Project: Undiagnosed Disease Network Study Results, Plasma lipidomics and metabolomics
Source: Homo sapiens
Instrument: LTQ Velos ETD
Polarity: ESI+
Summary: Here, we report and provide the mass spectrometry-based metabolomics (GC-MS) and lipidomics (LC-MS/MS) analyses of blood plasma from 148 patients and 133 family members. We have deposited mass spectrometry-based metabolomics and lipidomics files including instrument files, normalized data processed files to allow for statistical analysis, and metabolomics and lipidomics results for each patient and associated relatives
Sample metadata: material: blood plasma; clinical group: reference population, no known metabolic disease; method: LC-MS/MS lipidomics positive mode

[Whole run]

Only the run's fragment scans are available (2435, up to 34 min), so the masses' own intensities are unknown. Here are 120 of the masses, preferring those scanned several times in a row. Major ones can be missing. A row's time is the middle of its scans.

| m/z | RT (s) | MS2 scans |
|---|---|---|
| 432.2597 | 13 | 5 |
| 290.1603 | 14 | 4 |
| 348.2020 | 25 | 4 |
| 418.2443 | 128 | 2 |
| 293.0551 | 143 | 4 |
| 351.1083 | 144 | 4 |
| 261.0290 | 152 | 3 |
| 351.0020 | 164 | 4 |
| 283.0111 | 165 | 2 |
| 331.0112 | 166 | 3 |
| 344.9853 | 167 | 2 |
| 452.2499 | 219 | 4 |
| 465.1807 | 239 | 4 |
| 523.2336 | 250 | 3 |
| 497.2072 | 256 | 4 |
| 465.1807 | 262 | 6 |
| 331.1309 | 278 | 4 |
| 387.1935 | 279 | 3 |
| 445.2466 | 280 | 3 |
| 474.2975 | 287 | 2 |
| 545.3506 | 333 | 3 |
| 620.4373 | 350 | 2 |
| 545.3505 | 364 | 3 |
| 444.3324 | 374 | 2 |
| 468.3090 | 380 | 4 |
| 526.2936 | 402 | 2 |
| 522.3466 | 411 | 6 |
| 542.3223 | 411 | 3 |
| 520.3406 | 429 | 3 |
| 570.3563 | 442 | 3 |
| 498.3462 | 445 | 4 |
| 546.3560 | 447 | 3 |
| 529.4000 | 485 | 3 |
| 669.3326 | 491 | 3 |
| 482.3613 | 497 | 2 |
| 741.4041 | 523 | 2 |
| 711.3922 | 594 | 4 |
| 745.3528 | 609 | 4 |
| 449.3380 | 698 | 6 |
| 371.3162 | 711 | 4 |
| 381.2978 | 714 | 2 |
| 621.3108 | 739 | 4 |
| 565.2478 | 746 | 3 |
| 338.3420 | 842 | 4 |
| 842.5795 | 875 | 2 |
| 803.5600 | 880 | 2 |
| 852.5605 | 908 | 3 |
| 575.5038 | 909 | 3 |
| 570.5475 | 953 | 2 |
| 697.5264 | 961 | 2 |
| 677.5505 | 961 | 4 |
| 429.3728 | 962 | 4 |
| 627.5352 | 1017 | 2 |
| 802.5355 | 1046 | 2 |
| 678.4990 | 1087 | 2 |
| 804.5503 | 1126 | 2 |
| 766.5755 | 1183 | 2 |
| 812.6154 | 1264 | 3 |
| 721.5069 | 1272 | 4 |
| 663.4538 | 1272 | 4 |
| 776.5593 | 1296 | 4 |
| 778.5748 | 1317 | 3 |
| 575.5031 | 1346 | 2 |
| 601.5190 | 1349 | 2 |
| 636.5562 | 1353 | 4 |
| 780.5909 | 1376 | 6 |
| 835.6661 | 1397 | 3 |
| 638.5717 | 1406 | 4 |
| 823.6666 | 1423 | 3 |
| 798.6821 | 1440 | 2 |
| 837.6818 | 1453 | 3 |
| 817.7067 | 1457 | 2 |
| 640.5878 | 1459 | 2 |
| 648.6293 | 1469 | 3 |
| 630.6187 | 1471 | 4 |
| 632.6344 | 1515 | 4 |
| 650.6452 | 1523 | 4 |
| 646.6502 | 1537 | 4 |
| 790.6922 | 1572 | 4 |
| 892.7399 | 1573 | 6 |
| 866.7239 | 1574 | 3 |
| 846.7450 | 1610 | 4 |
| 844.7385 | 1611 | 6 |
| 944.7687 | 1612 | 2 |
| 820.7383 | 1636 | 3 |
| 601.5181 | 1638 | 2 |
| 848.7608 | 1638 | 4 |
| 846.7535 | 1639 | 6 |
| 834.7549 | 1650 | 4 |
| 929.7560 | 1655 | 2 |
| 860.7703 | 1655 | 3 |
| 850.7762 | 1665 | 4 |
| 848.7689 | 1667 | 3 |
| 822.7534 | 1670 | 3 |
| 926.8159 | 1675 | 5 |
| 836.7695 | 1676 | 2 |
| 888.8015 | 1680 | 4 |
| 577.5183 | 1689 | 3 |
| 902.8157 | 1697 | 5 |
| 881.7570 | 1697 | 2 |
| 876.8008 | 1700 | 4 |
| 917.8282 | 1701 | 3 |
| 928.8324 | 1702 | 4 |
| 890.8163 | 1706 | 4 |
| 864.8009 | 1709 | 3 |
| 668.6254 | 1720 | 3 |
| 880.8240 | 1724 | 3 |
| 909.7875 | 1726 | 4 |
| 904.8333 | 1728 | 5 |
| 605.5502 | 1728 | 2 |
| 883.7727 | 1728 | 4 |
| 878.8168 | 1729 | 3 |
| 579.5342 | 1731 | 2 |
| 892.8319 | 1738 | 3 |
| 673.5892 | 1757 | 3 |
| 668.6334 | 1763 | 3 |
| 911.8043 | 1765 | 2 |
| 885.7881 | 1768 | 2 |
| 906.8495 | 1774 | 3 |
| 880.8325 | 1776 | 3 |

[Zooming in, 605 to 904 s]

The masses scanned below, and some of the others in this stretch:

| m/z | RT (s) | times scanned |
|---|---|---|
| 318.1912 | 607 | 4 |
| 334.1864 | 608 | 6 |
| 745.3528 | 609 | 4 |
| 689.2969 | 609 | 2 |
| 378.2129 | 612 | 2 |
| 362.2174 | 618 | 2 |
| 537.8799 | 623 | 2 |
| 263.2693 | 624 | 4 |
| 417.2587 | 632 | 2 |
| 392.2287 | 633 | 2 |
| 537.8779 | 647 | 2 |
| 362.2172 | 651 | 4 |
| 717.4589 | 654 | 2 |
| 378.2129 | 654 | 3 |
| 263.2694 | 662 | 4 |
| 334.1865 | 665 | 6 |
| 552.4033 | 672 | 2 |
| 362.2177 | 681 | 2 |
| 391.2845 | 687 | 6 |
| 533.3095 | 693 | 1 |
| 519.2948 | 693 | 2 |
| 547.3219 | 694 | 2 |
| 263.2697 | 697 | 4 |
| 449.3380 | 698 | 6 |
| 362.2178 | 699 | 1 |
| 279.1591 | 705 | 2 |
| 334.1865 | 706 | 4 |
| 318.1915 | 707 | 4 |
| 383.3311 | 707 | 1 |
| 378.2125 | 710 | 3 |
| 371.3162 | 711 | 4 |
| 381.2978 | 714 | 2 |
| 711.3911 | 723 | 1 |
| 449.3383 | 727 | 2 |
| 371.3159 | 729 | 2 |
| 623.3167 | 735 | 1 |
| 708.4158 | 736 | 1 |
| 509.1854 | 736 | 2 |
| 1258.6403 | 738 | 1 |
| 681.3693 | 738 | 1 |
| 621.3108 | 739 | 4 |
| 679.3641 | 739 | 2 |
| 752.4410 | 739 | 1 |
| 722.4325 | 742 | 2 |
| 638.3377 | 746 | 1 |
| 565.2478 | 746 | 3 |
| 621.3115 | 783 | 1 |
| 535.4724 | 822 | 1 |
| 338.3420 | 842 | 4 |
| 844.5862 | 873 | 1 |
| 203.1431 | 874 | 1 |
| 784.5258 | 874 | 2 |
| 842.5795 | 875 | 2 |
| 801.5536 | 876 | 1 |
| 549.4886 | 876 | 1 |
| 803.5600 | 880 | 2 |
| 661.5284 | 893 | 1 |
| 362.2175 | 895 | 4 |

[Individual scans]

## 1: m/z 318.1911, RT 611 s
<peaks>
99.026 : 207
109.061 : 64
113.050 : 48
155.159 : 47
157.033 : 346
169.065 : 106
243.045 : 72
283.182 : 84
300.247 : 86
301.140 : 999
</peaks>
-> Composition C15H28NO6+; not identified further. This scan alone may not settle the call. Much of the strong signal is not assigned to this ion.

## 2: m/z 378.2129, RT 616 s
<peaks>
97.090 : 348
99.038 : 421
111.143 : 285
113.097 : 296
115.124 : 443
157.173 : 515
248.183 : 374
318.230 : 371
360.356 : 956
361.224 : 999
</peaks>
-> By mass alone: 115.124 C6H15N2+, 113.097 C7H13O+. No confident formula. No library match.

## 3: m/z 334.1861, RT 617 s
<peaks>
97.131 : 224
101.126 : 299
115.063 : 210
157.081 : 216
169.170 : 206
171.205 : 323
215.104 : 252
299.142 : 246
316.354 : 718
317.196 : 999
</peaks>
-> Composition C15H28NO7+; not identified further. This scan alone may not settle the call.

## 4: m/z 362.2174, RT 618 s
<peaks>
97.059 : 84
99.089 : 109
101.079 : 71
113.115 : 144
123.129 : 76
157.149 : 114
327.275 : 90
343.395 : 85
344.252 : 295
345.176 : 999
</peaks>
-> Composition C17H32NO7+; not identified further. This scan alone may not settle the call.

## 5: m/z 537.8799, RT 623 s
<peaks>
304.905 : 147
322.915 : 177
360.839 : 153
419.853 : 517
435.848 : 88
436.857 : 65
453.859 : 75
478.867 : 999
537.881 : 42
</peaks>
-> Likely inorganic or metal-containing ion. Estimated probability 0.80.

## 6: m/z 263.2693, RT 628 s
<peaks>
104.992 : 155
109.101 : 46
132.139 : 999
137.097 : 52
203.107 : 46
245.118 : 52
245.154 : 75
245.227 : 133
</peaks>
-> Best ion formula, uncertain: C14H35N2O2+. Estimated probability 0.74.
Peak formulas, by exact mass: 132.139 = C7H18NO+ (C7H17NO lost); 109.101 = C8H13+

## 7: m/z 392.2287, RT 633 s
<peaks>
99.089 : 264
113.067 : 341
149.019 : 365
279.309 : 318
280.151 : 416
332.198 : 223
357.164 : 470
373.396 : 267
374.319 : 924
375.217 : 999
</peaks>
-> Best ion formula, uncertain: C18H34NO8+. This scan alone may not settle the call.

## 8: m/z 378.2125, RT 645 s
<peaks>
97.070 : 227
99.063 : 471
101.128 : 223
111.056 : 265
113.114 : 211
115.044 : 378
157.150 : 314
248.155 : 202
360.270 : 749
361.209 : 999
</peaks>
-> By mass alone: 111.056 C5H7N2O+. No confident formula. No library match.

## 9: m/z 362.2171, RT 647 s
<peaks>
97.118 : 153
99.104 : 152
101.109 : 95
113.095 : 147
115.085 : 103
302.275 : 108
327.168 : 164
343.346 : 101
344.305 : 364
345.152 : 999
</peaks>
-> Composition C17H32NO7+; not identified further. This scan alone may not settle the call.

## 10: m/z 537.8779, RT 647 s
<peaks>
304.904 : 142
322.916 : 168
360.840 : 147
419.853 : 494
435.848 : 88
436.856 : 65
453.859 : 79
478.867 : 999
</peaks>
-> Likely inorganic or metal-containing ion. Estimated probability 0.80.

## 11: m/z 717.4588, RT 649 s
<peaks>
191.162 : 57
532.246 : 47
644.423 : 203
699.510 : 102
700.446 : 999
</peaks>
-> Best ion formula, uncertain: C42H61N4O6+. This scan alone may not settle the call. Much of the strong signal is not assigned to this ion.

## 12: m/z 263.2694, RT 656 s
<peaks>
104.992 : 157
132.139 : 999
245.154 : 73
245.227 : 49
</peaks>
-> Best ion formula, uncertain: C14H35N2O2+. Estimated probability 0.74.
Peak formulas, by exact mass: 132.139 = C7H18NO+ (C7H17NO lost)

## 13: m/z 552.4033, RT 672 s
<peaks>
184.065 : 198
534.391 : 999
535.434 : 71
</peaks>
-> Best ion formula, uncertain: C28H59NO7P+. Estimated probability 0.82. Class: Glycerophospholipids. This scan alone may not settle the call.
Peak formulas, by exact mass: 534.391 = C28H57NO6P+ (H2O lost)

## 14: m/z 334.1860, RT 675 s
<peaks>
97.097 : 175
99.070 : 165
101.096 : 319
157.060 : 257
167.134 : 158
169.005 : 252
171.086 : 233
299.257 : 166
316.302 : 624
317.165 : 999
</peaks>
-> By mass alone: 157.060 C6H9N2O3+, 101.096 C6H13O+. No confident formula. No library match.

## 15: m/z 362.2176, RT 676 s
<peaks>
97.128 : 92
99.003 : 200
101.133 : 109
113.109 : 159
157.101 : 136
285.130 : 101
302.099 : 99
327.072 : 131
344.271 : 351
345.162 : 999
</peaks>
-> Composition C17H32NO7+; not identified further. This scan alone may not settle the call.

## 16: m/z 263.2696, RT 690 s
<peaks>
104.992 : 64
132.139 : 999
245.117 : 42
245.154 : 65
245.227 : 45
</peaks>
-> Best ion formula, uncertain: C14H35N2O2+. Estimated probability 0.74.
Peak formulas, by exact mass: 132.139 = C7H18NO+ (C7H17NO lost)

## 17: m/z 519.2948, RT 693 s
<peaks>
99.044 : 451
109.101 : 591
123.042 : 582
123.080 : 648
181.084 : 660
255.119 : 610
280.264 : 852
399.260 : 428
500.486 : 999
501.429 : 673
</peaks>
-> By mass alone: 123.080 C8H11O+, 109.101 C8H13+. No confident formula. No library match.

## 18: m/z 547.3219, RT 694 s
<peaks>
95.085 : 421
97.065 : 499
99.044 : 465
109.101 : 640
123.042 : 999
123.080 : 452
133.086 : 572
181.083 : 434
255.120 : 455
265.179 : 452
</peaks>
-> By mass alone: 133.086 C6H13O3+, 123.080 C8H11O+, 109.101 C8H13+, 99.044 C5H7O2+, 95.085 C7H11+. Possible markers: 133.086 (polyethylene glycol unit). No confident formula. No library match.

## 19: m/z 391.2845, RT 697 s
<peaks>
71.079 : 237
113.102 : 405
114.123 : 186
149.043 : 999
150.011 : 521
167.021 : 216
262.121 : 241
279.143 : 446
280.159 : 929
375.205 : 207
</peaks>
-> Best ion formula, uncertain: C24H39O4+. This scan alone may not settle the call. Much of the strong signal is not assigned to this ion.

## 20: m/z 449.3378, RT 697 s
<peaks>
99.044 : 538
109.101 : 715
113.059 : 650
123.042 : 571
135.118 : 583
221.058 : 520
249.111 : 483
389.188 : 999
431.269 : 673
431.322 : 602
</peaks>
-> Best ion formula, uncertain: C26H45N2O4+. This scan alone may not settle the call.

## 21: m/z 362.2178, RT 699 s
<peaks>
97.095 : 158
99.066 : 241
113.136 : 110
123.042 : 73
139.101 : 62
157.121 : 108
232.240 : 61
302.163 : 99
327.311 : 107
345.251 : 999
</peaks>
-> Composition C17H32NO7+; not identified further. This scan alone may not settle the call.

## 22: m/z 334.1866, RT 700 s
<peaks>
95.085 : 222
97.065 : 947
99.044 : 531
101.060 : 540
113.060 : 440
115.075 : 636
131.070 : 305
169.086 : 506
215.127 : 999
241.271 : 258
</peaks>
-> Best ion formula, uncertain: C15H28NO7+. This spectrum alone may not be enough to confirm it. Estimated probability 0.79.
Peak formulas, by exact mass: 215.127 = C11H19O4+ (C4H9NO3 lost); 169.086 = C9H13O3+ (C6H15NO4 lost); 131.070 = C6H11O3+; 115.075 = C6H11O2+; 113.060 = C6H9O2+; 101.060 = C5H9O2+; 99.044 = C5H7O2+; 97.065 = C6H9O+; 95.085 = C7H11+

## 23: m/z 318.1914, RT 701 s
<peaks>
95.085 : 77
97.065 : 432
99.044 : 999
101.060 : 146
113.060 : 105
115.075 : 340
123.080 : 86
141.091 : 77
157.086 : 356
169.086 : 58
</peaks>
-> Likely formula C15H24O6 ([M+NH4]+, ion C15H28NO6+). Estimated probability 0.87.
Ranked candidates for C15H24O6 [M+NH4]+: CC=COC1C(C2COC(C)(C)O2)OC2OC(C)(C)OC21: 0.11; something else: 0.89
Peak formulas, by exact mass: 169.086 = C9H13O3+ (C6H15NO3 lost); 157.086 = C8H13O3+ (C7H15NO3 lost); 141.091 = C8H13O2+ (C7H15NO4 lost); 123.080 = C8H11O+ (C7H17NO5 lost); 115.075 = C6H11O2+; 113.060 = C6H9O2+; 101.060 = C5H9O2+; 99.044 = C5H7O2+; 97.065 = C6H9O+; 95.085 = C7H11+

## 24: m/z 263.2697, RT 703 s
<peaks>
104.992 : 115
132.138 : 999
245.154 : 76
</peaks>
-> Best ion formula, uncertain: C14H35N2O2+. Estimated probability 0.74.
Peak formulas, by exact mass: 132.138 = C7H18NO+ (C7H17NO lost)

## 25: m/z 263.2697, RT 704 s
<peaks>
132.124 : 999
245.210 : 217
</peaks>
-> Best ion formula, uncertain: C14H35N2O2+. This scan alone may not settle the call. Much of the strong signal is not assigned to this ion.

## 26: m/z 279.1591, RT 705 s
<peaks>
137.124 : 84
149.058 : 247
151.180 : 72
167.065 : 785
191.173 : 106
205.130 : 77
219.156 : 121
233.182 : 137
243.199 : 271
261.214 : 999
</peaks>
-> Composition C16H23O4+; not identified further. This scan alone may not settle the call. Much of the strong signal is not assigned to this ion.

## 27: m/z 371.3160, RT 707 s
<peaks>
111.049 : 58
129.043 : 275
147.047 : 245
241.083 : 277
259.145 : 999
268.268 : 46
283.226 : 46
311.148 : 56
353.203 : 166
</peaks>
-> Composition C22H43O4+; not identified further. This scan alone may not settle the call. Much of the strong signal is not assigned to this ion.

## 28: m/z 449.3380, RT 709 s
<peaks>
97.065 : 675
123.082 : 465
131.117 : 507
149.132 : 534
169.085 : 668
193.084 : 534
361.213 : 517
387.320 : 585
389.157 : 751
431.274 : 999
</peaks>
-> Best ion formula, uncertain: C26H45N2O4+. This scan alone may not settle the call.

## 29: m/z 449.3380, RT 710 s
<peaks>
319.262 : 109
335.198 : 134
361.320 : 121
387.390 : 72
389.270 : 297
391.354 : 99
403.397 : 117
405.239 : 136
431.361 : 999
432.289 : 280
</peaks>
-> Best ion formula, uncertain: C26H45N2O4+. This scan alone may not settle the call.

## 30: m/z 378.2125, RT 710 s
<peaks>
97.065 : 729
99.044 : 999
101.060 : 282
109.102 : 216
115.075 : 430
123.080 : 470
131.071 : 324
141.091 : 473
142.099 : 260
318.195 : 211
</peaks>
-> Best ion formula, uncertain: C17H32NO8+. This spectrum alone may not be enough to confirm it. Estimated probability 0.66.
Peak formulas, by exact mass: 141.091 = C8H13O2+; 131.071 = C6H11O3+; 123.080 = C8H11O+; 115.075 = C6H11O2+; 109.102 = C8H13+; 101.060 = C5H9O2+; 99.044 = C5H7O2+; 97.065 = C6H9O+

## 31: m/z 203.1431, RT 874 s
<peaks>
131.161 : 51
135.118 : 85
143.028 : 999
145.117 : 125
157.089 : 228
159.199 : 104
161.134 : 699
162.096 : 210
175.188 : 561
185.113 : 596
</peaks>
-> Precursor loses C2H2O to 161.134. By mass alone: 135.118 C10H15+. No confident formula. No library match.

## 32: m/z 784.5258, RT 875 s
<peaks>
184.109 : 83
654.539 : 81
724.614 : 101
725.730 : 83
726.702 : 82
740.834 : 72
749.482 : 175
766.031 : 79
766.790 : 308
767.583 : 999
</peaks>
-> Best ion formula, uncertain: C46H75NO7P+. This scan alone may not settle the call.

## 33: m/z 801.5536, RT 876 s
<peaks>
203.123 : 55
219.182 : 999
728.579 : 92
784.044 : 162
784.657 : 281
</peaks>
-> Tentatively Irganox 3114, CC(C)(C)c1cc(Cn2c(=O)n(Cc3cc(C(C)(C)C)c(O)c(C(C)(C)C)c3)c(=O)n(Cc3cc(C(C)(C)C)c(O)c(C(C)(C)C)c3)c2=O)cc(C(C)(C)C)c1O or a related isomer (C48H69N3O6, [M+NH4]+). This scan alone may not settle the call. Estimated probability 0.67.
Ranked candidates for C48H69N3O6 [M+NH4]+: Irganox 3114, CC(C)(C)c1cc(Cn2c(=O)n(Cc3cc(C(C)(C)C)c(O)c(C(C)(C)C)c3)c(=O)n(Cc3cc(C(C)(C)C)c(O)c(C(C)(C)C)c3)c2=O)cc(C(C)(C)C)c1O: 0.28; something else: 0.72
Peak formulas, by exact mass: 219.182 = C9H23N4O2+

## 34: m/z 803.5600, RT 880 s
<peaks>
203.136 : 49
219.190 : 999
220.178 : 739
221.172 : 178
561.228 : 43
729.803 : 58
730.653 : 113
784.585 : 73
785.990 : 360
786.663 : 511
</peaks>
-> Best ion formula, uncertain: C48H73N4O6+. What was isolated is the M+2 isotope of that ion.

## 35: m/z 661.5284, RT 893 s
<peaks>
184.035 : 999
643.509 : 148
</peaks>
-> Composition C36H74N2O6P+; not identified further. This scan alone may not settle the call.

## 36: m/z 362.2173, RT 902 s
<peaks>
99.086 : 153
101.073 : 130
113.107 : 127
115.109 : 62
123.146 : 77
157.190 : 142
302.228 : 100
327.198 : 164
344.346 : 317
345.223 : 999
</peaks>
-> Composition C17H32NO7+; not identified further. This scan alone may not settle the call.

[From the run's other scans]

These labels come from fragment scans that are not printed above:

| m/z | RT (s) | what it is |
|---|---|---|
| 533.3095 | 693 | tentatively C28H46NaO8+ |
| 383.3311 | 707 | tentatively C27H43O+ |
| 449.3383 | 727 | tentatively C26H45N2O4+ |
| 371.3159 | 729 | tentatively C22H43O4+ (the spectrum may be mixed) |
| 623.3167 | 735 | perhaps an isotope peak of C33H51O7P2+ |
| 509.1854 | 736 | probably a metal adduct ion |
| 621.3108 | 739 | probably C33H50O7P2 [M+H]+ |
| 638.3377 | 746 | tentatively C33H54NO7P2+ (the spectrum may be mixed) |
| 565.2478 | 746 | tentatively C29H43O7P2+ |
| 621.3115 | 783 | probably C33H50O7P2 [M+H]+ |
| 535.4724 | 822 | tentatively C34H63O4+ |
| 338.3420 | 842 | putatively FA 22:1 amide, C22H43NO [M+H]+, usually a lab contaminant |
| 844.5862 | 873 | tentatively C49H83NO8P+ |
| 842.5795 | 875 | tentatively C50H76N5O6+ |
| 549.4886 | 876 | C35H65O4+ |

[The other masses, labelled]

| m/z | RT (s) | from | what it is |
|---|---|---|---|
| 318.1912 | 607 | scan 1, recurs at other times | probably C15H28NO6+ (the spectrum may be mixed) (perhaps background, or a peak's tail) |
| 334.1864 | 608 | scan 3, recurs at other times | probably C15H28NO7+ (perhaps background, or a peak's tail) |
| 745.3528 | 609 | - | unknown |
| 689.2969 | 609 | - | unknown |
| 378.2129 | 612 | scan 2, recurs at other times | unknown (perhaps background, or a peak's tail) |
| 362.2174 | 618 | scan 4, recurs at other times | probably C17H32NO7+ (perhaps background, or a peak's tail) |
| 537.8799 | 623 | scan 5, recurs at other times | probably an inorganic or metal-containing ion (perhaps background, or a peak's tail) |
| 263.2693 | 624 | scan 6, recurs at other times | tentatively C14H35N2O2+ (perhaps background, or a peak's tail) |
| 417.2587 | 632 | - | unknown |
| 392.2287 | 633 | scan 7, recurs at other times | tentatively C18H34NO8+ (perhaps background, or a peak's tail) |
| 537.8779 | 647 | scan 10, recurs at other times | probably an inorganic or metal-containing ion (perhaps background, or a peak's tail) |
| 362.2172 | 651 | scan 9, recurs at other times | probably C17H32NO7+ (perhaps background, or a peak's tail) |
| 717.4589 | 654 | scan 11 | tentatively C42H61N4O6+ (the spectrum may be mixed) |
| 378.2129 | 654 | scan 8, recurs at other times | unknown (perhaps background, or a peak's tail) |
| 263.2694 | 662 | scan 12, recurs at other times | tentatively C14H35N2O2+ (perhaps background, or a peak's tail) |
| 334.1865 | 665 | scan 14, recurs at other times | unknown (perhaps background, or a peak's tail) |
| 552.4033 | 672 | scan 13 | tentatively C28H59NO7P+ |
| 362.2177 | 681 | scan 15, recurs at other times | probably C17H32NO7+ (perhaps background, or a peak's tail) |
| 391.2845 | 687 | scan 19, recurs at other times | tentatively C24H39O4+ (the spectrum may be mixed) (perhaps background, or a peak's tail) |
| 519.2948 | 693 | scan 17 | unknown |
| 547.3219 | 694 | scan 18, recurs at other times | unknown (perhaps background, or a peak's tail) |
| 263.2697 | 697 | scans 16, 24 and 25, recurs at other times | tentatively C14H35N2O2+ (perhaps background, or a peak's tail) |
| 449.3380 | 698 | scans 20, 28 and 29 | tentatively C26H45N2O4+ |
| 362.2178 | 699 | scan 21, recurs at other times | probably C17H32NO7+ (perhaps background, or a peak's tail) |
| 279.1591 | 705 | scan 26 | probably C16H23O4+ (the spectrum may be mixed) |
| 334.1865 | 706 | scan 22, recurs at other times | tentatively C15H28NO7+ (perhaps background, or a peak's tail) |
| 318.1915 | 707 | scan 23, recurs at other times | probably C15H24O6 [M+NH4]+ (perhaps background, or a peak's tail) |
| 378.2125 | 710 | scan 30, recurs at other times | tentatively C17H32NO8+ (perhaps background, or a peak's tail) |
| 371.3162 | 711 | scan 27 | probably C22H43O4+ (the spectrum may be mixed) |
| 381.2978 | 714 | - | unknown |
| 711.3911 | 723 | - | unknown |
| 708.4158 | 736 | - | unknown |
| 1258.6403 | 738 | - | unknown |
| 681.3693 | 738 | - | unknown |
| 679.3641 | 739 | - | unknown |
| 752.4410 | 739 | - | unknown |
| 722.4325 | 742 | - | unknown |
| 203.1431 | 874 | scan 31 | unknown |
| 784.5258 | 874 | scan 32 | tentatively C46H75NO7P+ |
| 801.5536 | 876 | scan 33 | tentatively Irganox 3114 or an isomer, C48H69N3O6 [M+NH4]+, usually a lab contaminant |
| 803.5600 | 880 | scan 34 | perhaps an isotope peak of C48H73N4O6+ |
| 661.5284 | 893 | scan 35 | probably C36H74N2O6P+ |
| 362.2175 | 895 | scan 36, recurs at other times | probably C17H32NO7+ (perhaps background, or a peak's tail) |